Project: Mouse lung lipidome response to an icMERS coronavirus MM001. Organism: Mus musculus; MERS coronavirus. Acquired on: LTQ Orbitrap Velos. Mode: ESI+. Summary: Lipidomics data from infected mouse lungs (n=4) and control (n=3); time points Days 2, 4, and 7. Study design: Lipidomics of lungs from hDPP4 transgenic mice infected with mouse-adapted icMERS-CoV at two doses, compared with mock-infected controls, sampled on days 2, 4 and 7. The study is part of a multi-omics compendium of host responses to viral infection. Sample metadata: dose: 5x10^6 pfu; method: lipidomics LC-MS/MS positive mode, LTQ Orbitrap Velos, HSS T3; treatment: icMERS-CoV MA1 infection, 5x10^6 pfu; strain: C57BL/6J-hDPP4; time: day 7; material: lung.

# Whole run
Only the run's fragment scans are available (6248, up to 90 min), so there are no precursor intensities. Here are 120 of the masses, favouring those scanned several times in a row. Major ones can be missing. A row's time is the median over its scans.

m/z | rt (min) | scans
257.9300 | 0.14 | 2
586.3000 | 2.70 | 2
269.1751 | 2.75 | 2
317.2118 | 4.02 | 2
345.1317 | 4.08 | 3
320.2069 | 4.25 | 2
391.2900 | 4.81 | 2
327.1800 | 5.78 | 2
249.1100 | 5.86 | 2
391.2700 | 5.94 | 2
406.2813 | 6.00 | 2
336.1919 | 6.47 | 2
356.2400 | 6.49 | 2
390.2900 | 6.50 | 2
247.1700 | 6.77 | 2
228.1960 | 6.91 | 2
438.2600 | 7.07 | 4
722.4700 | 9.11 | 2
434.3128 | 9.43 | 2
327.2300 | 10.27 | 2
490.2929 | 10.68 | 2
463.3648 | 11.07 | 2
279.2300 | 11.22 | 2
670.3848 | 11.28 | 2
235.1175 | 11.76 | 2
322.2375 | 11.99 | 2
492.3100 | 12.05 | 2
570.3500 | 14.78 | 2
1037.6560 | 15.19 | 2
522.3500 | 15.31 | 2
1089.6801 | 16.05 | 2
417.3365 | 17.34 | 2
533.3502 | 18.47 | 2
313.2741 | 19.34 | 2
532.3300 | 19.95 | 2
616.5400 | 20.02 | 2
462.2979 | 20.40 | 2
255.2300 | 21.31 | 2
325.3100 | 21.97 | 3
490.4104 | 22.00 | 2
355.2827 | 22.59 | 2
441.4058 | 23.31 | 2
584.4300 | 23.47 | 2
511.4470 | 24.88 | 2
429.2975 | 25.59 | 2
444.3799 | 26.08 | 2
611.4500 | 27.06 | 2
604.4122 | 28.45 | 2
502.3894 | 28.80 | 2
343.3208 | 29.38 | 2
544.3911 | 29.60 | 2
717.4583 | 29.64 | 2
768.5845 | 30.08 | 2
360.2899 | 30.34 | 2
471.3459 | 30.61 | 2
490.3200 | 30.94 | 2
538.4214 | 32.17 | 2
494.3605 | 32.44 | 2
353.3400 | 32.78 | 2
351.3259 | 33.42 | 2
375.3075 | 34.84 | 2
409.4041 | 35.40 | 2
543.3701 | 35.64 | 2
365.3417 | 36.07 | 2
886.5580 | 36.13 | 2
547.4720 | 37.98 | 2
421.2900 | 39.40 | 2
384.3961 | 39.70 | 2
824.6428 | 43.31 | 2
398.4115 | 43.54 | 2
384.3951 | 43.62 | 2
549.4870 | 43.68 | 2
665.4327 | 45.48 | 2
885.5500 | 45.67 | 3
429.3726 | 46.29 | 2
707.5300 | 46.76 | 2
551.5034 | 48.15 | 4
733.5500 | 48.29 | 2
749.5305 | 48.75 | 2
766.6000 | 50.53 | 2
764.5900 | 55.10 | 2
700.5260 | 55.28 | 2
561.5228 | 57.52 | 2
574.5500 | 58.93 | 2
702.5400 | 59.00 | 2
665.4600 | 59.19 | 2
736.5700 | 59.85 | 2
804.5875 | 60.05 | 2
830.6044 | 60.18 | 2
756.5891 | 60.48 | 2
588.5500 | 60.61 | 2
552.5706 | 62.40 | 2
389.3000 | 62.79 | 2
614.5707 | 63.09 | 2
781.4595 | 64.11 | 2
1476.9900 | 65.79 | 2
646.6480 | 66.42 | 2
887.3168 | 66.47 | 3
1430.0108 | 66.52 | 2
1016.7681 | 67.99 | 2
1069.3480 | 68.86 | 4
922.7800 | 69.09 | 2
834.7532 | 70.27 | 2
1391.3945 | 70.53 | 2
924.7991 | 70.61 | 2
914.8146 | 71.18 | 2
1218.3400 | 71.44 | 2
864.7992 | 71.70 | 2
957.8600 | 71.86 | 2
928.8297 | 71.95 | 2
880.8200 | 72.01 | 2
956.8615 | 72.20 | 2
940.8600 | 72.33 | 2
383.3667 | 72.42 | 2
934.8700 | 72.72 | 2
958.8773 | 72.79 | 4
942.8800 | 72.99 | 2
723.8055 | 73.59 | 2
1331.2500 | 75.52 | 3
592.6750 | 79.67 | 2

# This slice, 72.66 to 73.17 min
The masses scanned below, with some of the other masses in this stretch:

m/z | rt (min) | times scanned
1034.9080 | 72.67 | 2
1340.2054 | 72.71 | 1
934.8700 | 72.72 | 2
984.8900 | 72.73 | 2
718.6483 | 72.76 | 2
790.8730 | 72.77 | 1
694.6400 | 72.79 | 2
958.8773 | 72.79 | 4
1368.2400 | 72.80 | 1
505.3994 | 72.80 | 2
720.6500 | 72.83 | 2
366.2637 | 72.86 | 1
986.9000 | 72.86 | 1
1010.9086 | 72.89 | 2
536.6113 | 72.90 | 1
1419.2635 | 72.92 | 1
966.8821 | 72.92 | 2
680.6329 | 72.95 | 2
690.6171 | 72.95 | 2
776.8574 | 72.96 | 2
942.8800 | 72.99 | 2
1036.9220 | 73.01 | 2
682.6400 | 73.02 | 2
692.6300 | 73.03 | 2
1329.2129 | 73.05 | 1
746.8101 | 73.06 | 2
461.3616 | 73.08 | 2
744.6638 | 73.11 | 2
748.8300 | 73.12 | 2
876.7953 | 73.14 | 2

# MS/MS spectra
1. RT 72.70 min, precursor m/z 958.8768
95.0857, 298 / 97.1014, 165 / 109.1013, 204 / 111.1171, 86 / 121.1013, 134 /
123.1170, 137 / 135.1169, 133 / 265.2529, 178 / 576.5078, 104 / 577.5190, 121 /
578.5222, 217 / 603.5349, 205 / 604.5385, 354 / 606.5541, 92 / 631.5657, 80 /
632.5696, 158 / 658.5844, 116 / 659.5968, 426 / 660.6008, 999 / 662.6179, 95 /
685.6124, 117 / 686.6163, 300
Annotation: [M+NH4]+ of TG 58:3, C61H112O6 (rule-based lipid annotation).
Peaks: 686.6163 = C45H82O4+•; 685.6124 = C45H81O4+; 660.6008 = C43H80O4+•; 659.5968 = C43H79O4+; 632.5696 = C41H76O4+•; 631.5657 = C41H75O4+; 604.5385 = C39H72O4+•; 603.5349 = C39H71O4+; 577.5190 = C37H69O4+; 576.5078 = C37H68O4+•; 265.2529 = C18H33O+; 135.1169 = C10H15+; 123.1170 = C9H15+; 121.1013 = C9H13+; 111.1171 = C8H15+; 109.1013 = C8H13+; 97.1014 = C7H13+; 95.0857 = C7H11+

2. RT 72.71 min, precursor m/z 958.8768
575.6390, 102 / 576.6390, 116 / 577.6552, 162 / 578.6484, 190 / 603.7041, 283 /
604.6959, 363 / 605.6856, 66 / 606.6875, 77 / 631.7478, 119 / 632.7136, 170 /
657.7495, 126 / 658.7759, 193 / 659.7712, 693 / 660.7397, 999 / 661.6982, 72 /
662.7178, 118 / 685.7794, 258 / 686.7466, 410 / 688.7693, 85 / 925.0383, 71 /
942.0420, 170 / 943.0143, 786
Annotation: Tentative composition C61H116NO6+.

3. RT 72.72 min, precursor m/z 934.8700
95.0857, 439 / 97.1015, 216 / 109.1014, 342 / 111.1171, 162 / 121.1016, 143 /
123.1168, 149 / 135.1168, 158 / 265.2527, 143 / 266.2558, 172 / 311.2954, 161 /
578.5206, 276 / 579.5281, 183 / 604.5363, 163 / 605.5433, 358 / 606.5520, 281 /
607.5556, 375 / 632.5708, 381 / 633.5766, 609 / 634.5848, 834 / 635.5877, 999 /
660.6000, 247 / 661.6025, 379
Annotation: Tentative composition C59H114NO6+. What was isolated is the M+2 isotope of that ion. Estimated probability 0.76.

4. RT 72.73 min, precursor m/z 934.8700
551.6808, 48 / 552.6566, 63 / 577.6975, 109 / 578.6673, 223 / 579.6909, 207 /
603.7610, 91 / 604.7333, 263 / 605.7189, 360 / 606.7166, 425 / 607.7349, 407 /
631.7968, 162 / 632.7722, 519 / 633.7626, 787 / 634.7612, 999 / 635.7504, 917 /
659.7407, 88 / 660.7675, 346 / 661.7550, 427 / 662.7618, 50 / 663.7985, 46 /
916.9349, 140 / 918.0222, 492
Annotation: Tentative composition C59H114NO6+. What was isolated is the M+2 isotope of that ion.

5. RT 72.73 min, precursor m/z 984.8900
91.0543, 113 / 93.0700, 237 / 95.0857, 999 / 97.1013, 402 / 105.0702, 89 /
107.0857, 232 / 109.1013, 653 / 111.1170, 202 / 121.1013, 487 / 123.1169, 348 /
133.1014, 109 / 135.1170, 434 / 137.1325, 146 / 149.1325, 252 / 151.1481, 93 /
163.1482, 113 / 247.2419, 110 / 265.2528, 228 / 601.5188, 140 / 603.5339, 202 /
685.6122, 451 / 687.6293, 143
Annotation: [M+NH4]+ of TG 60:4, C63H114O6 (rule-based lipid annotation). Only the total of carbons and double bonds is known.
Peaks: 687.6293 = C45H83O4+; 685.6122 = C45H81O4+; 603.5339 = C39H71O4+; 601.5188 = C39H69O4+; 265.2528 = C18H33O+; 247.2419 = C18H31+; 163.1482 = C12H19+; 151.1481 = C11H19+; 149.1325 = C11H17+; 137.1325 = C10H17+; 135.1170 = C10H15+; 133.1014 = C10H13+; 123.1169 = C9H15+; 121.1013 = C9H13+; 111.1170 = C8H15+; 109.1013 = C8H13+; 107.0857 = C8H11+; 105.0702 = C8H9+; 97.1013 = C7H13+; 95.0857 = C7H11+; 93.0700 = C7H9+; 91.0543 = C7H7+

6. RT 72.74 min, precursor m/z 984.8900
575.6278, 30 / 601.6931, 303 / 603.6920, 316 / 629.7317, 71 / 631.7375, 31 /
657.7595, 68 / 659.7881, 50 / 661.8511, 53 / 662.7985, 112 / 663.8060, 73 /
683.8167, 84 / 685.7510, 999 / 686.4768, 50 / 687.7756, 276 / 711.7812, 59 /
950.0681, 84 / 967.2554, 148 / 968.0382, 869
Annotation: Tentative composition C63H118NO6+.

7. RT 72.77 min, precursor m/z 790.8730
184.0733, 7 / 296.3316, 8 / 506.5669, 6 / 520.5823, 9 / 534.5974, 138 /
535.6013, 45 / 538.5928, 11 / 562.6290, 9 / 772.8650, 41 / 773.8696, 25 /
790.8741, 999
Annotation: Tentatively N,N-dioctadecyloctadecan-1-amine oxide, CCCCCCCCCCCCCCCCCC[N+]([O-])(CCCCCCCCCCCCCCCCCC)CCCCCCCCCCCCCCCCCC or a related isomer (C54H111NO, [M+H]+). Estimated probability 0.60.
Peaks: 790.8741 = C54H112NO+ (precursor); 772.8650 = C54H110N+ (H2O lost); 562.6290 = C39H80N+; 538.5928 = C36H76NO+; 534.5974 = C37H76N+; 520.5823 = C36H74N+; 506.5669 = C35H72N+; 296.3316 = C20H42N+

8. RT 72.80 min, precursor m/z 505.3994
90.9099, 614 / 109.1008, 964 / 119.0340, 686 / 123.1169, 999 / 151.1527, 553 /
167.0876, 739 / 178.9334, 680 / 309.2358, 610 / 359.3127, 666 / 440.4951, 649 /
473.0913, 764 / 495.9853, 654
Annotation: Tentative composition C30H53N2O4+.

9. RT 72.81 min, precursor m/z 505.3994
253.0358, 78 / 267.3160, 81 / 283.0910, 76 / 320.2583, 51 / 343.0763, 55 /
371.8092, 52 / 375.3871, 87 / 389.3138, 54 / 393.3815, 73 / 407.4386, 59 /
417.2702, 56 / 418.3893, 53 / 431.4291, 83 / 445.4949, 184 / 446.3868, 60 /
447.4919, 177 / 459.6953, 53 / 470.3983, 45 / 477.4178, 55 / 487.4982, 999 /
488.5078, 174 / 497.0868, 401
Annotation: Tentative composition C30H53N2O4+. A better scan would help confirm this.

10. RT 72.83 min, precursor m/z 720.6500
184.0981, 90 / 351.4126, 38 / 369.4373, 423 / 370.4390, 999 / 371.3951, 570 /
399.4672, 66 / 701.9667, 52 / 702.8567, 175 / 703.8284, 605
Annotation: Tentative composition C45H86NO5+. A better scan would help confirm this. Some main peaks are unassigned, so the spectrum may be mixed.

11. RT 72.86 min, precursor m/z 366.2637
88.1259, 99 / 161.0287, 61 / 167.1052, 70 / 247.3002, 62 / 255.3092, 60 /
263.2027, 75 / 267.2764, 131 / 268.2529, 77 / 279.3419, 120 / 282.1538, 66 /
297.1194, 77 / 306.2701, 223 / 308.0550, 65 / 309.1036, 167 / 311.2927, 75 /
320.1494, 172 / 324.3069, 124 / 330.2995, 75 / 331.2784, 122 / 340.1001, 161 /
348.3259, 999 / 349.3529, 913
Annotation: Tentative composition C21H36NO4+. Some main peaks are unassigned, so the spectrum may be mixed.

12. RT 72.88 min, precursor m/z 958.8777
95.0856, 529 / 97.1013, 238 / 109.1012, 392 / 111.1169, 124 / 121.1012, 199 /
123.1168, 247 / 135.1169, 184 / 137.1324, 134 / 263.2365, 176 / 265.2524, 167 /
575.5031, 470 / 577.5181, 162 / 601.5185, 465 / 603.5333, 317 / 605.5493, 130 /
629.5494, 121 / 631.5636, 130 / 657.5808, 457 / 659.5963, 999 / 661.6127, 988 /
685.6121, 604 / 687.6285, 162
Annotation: triacylglycerol; TG 58:3; C61H112O6; [M+NH4]+.
Peaks: 687.6285 = C45H83O4+; 685.6121 = C45H81O4+; 661.6127 = C43H81O4+; 659.5963 = C43H79O4+; 657.5808 = C43H77O4+; 631.5636 = C41H75O4+; 629.5494 = C41H73O4+; 605.5493 = C39H73O4+; 603.5333 = C39H71O4+; 601.5185 = C39H69O4+; 577.5181 = C37H69O4+; 575.5031 = C37H67O4+; 265.2524 = C18H33O+; 263.2365 = C18H31O+; 137.1324 = C10H17+; 135.1169 = C10H15+; 123.1168 = C9H15+; 121.1012 = C9H13+; 111.1169 = C8H15+; 109.1012 = C8H13+; 97.1013 = C7H13+; 95.0856 = C7H11+

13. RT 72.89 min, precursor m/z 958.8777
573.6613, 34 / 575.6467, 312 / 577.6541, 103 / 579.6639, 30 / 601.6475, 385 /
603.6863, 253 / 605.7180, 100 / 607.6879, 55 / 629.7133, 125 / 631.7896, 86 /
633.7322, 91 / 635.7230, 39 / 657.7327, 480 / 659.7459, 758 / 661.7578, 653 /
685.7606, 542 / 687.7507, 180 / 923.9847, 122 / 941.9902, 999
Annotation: Tentative composition C61H116NO6+. Estimated probability 0.86.
Peaks: 685.7606 = C49H97+; 661.7578 = C47H97+; 659.7459 = C47H95+; 657.7327 = C47H93+; 633.7322 = C45H93+; 575.6467 = C41H83+

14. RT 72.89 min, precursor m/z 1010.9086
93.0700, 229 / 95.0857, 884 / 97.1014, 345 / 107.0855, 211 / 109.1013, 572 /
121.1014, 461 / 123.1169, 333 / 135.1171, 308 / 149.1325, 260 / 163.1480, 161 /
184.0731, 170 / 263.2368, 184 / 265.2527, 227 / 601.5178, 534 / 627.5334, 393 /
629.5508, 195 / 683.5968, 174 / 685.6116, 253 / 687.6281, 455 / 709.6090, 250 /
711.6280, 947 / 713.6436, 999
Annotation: triacylglycerol; TG 62:5; C65H116O6; [M+NH4]+.
Peaks: 713.6436 = C47H85O4+; 711.6280 = C47H83O4+; 709.6090 = C47H81O4+; 687.6281 = C45H83O4+; 685.6116 = C45H81O4+; 683.5968 = C45H79O4+; 629.5508 = C41H73O4+; 627.5334 = C41H71O4+; 601.5178 = C39H69O4+; 265.2527 = C18H33O+; 263.2368 = C18H31O+; 163.1480 = C12H19+; 149.1325 = C11H17+; 135.1171 = C10H15+; 123.1169 = C9H15+; 121.1014 = C9H13+; 109.1013 = C8H13+; 107.0855 = C8H11+; 97.1014 = C7H13+; 95.0857 = C7H11+; 93.0700 = C7H9+

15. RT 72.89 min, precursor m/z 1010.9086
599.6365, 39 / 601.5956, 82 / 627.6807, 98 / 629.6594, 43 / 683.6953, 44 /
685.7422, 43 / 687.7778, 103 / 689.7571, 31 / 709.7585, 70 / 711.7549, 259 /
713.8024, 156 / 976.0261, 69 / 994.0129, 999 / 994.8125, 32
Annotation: Tentative composition C65H120NO6+. Some main peaks are unassigned, so the spectrum may be mixed.

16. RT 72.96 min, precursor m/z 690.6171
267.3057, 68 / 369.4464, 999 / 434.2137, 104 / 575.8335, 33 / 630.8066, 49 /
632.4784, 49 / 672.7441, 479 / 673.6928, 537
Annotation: Tentative composition C47H80NO2+.

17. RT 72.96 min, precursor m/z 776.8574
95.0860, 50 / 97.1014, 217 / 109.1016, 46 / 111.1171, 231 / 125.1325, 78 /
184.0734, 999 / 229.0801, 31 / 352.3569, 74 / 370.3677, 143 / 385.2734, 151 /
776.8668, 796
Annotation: Low-mass fragments fit 125.1325 C9H17+, 111.1171 C8H15+, 97.1014 C7H13+, 95.0860 C7H11+.

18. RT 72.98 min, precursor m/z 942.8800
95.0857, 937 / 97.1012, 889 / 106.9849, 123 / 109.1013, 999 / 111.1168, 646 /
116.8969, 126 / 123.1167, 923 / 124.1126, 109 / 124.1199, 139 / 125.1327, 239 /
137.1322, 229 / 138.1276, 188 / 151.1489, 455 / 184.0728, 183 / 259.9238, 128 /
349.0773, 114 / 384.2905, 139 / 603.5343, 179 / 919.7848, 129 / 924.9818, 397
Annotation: Tentative composition C61H116NO5+.
Peaks: 603.5343 = C39H71O4+; 384.2905 = C25H38NO2+; 151.1489 = C11H19+; 137.1322 = C10H17+; 125.1327 = C9H17+; 123.1167 = C9H15+; 111.1168 = C8H15+; 109.1013 = C8H13+; 97.1012 = C7H13+; 95.0857 = C7H11+

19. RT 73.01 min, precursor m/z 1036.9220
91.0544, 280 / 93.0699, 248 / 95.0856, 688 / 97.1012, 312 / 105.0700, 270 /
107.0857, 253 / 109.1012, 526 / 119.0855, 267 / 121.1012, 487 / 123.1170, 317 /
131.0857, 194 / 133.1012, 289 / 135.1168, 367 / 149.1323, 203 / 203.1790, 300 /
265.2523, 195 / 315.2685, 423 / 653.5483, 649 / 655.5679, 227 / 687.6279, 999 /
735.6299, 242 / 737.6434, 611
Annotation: C67H122NO6+; most likely C67H118O6 as [M+NH4]+. No structure assigned. Estimated probability 0.96.
Peaks: 737.6434 = C49H85O4+; 735.6299 = C49H83O4+; 687.6279 = C45H83O4+; 655.5679 = C43H75O4+; 653.5483 = C43H73O4+; 315.2685 = C22H35O+; 265.2523 = C18H33O+; 203.1790 = C15H23+; 149.1323 = C11H17+; 135.1168 = C10H15+; 133.1012 = C10H13+; 131.0857 = C10H11+; 123.1170 = C9H15+; 121.1012 = C9H13+; 119.0855 = C9H11+; 109.1012 = C8H13+; 107.0857 = C8H11+; 105.0700 = C8H9+; 97.1012 = C7H13+; 95.0856 = C7H11+; 93.0699 = C7H9+; 91.0544 = C7H7+

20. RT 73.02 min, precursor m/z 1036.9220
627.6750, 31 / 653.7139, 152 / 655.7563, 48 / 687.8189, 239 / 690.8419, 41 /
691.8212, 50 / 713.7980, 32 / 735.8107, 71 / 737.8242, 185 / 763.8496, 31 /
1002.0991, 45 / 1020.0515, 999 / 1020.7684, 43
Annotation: The ion is C67H122NO6+. A better scan would help confirm this. Some main peaks are unassigned, so the spectrum may be mixed.

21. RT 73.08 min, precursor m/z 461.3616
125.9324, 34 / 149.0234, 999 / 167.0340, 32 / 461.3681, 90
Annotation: Tentative composition C29H49O4+. Estimated probability 0.77. Likely class: Benzene and substituted derivatives.
Peaks: 461.3681 = C29H49O4+ (precursor); 149.0234 = C8H5O3+
Chance of each structure for C29H48O4 [M+H]+: 1-O-decyl 2-O-undecyl benzene-1,2-dicarboxylate, CCCCCCCCCCCOC(=O)c1ccccc1C(=O)OCCCCCCCCCC: 0.17; 1-O-decyl 2-O-(9-methyldecyl) benzene-1,2-dicarboxylate, CCCCCCCCCCOC(=O)c1ccccc1C(=O)OCCCCCCCCC(C)C: 0.08; 2-O-heptan-2-yl 1-O-tetradecyl benzene-1,2-dicarboxylate, CCCCCCCCCCCCCCOC(=O)c1ccccc1C(=O)OC(C)CCCCC: 0.06; 1-O-hexadecyl 2-O-(3-methylbutyl) benzene-1,2-dicarboxylate, CCCCCCCCCCCCCCCCOC(=O)c1ccccc1C(=O)OCCC(C)C: 0.05; CCCCCCCCCCCCCCOC(=O)c1ccccc1C(=O)OC(C)CCC(C)C: 0.04; none of these: 0.60

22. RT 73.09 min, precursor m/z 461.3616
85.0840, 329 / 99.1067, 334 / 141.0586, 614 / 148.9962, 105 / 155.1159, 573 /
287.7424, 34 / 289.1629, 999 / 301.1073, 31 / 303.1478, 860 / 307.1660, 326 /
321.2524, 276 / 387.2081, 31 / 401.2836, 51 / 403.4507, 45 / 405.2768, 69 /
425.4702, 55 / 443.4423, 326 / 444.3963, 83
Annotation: Tentative composition C29H49O4+. A better scan would help confirm this. Some main peaks are unassigned, so the spectrum may be mixed.

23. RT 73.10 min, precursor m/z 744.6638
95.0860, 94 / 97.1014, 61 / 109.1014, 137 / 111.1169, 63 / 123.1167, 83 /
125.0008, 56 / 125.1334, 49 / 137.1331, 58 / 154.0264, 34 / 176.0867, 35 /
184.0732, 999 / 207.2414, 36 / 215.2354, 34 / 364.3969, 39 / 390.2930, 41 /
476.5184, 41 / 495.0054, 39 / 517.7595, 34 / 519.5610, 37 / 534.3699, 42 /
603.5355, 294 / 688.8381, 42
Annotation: Low-mass fragments fit 137.1331 C10H17+, 123.1167 C9H15+, 111.1169 C8H15+, 109.1014 C8H13+, 97.1014 C7H13+, 95.0860 C7H11+.

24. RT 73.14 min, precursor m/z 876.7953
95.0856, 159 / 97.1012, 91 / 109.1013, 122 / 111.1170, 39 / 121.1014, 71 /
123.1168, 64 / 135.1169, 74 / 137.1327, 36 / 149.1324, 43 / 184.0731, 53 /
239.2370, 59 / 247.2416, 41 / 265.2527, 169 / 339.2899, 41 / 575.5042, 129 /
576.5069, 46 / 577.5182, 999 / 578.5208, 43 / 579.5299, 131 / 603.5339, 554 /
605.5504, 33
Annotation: triacylglycerol; TG 52:2; C55H102O6; [M+NH4]+.
Peaks: 603.5339 = C39H71O4+; 577.5182 = C37H69O4+; 575.5042 = C37H67O4+; 339.2899 = C21H39O3+; 265.2527 = C18H33O+; 247.2416 = C18H31+; 239.2370 = C16H31O+; 149.1324 = C11H17+; 135.1169 = C10H15+; 123.1168 = C9H15+; 121.1014 = C9H13+; 109.1013 = C8H13+; 97.1012 = C7H13+; 95.0856 = C7H11+

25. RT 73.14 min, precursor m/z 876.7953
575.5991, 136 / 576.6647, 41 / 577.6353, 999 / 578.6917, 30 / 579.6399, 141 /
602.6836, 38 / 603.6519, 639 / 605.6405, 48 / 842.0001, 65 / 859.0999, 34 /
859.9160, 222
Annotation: Tentative composition C55H106NO6+. A better scan would help confirm this.

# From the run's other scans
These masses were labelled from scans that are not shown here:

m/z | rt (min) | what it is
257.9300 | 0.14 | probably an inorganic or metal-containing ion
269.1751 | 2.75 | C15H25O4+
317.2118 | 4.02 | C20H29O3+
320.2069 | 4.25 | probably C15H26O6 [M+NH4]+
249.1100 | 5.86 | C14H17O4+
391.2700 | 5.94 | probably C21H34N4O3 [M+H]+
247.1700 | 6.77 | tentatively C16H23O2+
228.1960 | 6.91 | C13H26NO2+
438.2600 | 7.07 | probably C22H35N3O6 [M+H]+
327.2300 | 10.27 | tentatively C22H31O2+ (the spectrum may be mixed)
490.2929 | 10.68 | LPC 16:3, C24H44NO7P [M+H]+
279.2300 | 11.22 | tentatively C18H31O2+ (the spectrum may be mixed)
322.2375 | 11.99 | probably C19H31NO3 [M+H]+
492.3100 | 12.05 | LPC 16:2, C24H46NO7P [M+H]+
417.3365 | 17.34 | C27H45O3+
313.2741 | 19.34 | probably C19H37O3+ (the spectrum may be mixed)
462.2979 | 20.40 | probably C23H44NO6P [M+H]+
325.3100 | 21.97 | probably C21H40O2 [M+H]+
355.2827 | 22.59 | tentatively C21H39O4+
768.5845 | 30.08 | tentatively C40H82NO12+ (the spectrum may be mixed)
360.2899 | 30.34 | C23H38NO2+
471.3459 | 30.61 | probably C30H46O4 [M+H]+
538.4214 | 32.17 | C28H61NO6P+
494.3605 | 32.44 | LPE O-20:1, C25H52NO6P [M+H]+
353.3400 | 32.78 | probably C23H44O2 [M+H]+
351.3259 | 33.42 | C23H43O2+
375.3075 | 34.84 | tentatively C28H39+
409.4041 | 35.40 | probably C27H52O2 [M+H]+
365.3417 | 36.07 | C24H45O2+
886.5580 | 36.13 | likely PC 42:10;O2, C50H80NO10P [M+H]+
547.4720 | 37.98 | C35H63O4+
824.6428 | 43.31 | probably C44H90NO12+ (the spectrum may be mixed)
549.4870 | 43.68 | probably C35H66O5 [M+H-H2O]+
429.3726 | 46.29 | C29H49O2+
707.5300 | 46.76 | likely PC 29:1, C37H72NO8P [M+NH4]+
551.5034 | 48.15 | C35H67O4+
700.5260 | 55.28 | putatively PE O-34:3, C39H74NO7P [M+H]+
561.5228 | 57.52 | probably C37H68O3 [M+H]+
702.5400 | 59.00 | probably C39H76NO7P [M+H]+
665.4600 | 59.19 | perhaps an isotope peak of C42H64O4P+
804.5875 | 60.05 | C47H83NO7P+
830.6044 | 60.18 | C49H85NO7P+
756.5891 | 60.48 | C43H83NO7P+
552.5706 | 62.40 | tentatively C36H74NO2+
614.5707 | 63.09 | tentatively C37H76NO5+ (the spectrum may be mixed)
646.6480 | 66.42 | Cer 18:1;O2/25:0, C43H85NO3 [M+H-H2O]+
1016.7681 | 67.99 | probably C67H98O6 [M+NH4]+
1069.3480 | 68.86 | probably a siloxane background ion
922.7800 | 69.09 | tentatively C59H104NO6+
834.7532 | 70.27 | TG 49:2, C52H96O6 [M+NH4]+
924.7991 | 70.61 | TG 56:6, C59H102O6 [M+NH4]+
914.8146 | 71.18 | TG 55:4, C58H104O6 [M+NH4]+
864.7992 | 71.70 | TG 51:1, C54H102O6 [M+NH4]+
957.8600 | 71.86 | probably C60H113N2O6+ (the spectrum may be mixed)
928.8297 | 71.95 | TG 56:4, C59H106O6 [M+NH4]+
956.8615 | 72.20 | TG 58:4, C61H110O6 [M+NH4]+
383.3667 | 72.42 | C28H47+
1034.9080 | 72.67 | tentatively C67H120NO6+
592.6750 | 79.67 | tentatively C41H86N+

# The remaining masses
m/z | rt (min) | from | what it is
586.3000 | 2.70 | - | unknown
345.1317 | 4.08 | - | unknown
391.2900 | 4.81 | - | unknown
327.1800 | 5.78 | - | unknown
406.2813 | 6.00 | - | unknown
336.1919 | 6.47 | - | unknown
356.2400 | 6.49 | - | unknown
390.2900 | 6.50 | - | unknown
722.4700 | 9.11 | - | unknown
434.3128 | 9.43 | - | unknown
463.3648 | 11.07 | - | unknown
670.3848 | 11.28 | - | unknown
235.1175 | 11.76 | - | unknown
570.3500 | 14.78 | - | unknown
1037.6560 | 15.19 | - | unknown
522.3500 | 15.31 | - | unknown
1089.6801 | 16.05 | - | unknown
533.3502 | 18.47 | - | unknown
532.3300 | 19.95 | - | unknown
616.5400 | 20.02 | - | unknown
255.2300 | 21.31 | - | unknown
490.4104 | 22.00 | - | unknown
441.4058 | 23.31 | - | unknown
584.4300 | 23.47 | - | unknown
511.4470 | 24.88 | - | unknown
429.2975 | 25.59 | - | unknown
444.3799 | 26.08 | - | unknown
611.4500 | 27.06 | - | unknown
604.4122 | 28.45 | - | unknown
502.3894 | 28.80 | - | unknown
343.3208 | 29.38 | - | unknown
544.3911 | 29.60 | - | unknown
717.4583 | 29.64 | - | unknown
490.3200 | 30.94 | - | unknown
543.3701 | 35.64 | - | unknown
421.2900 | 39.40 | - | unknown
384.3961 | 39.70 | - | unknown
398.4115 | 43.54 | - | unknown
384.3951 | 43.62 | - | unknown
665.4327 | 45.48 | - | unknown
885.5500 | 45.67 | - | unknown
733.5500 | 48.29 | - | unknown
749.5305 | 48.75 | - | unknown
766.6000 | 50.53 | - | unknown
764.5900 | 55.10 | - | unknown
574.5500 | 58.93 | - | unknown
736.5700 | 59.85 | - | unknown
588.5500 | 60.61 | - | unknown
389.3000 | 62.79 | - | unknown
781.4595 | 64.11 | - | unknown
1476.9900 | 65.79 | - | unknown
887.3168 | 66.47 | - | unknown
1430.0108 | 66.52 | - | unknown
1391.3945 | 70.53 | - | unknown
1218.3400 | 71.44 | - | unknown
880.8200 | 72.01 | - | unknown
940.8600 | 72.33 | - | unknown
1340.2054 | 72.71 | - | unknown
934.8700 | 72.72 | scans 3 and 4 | perhaps an isotope peak of C59H114NO6+
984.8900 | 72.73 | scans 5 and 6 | TG 60:4, C63H114O6 [M+NH4]+
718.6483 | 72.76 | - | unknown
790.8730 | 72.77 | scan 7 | tentatively N,N-dioctadecyloctadecan-1-amine oxide or an isomer, C54H111NO [M+H]+, usually a lab contaminant
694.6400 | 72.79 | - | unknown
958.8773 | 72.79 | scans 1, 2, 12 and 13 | TG 58:3, C61H112O6 [M+NH4]+
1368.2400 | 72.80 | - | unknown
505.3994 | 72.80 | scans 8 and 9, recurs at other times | tentatively C30H53N2O4+ (perhaps background, or a peak's tail)
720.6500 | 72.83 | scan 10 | tentatively C45H86NO5+ (the spectrum may be mixed)
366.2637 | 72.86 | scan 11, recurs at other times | tentatively C21H36NO4+ (the spectrum may be mixed) (perhaps background, or a peak's tail)
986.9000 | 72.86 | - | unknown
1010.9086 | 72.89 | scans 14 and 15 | TG 62:5, C65H116O6 [M+NH4]+
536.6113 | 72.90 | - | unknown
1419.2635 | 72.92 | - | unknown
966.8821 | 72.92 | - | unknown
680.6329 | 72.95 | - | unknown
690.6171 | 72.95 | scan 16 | tentatively C47H80NO2+
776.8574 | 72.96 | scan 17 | unknown
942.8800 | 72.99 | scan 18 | tentatively C61H116NO5+
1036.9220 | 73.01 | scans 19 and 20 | probably C67H118O6 [M+NH4]+
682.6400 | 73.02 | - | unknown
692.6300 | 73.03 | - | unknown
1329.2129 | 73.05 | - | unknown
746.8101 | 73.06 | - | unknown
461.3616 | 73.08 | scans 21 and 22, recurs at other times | tentatively C29H49O4+ (perhaps background, or a peak's tail)
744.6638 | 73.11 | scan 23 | unknown
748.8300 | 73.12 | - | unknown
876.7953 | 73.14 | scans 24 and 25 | TG 52:2, C55H102O6 [M+NH4]+
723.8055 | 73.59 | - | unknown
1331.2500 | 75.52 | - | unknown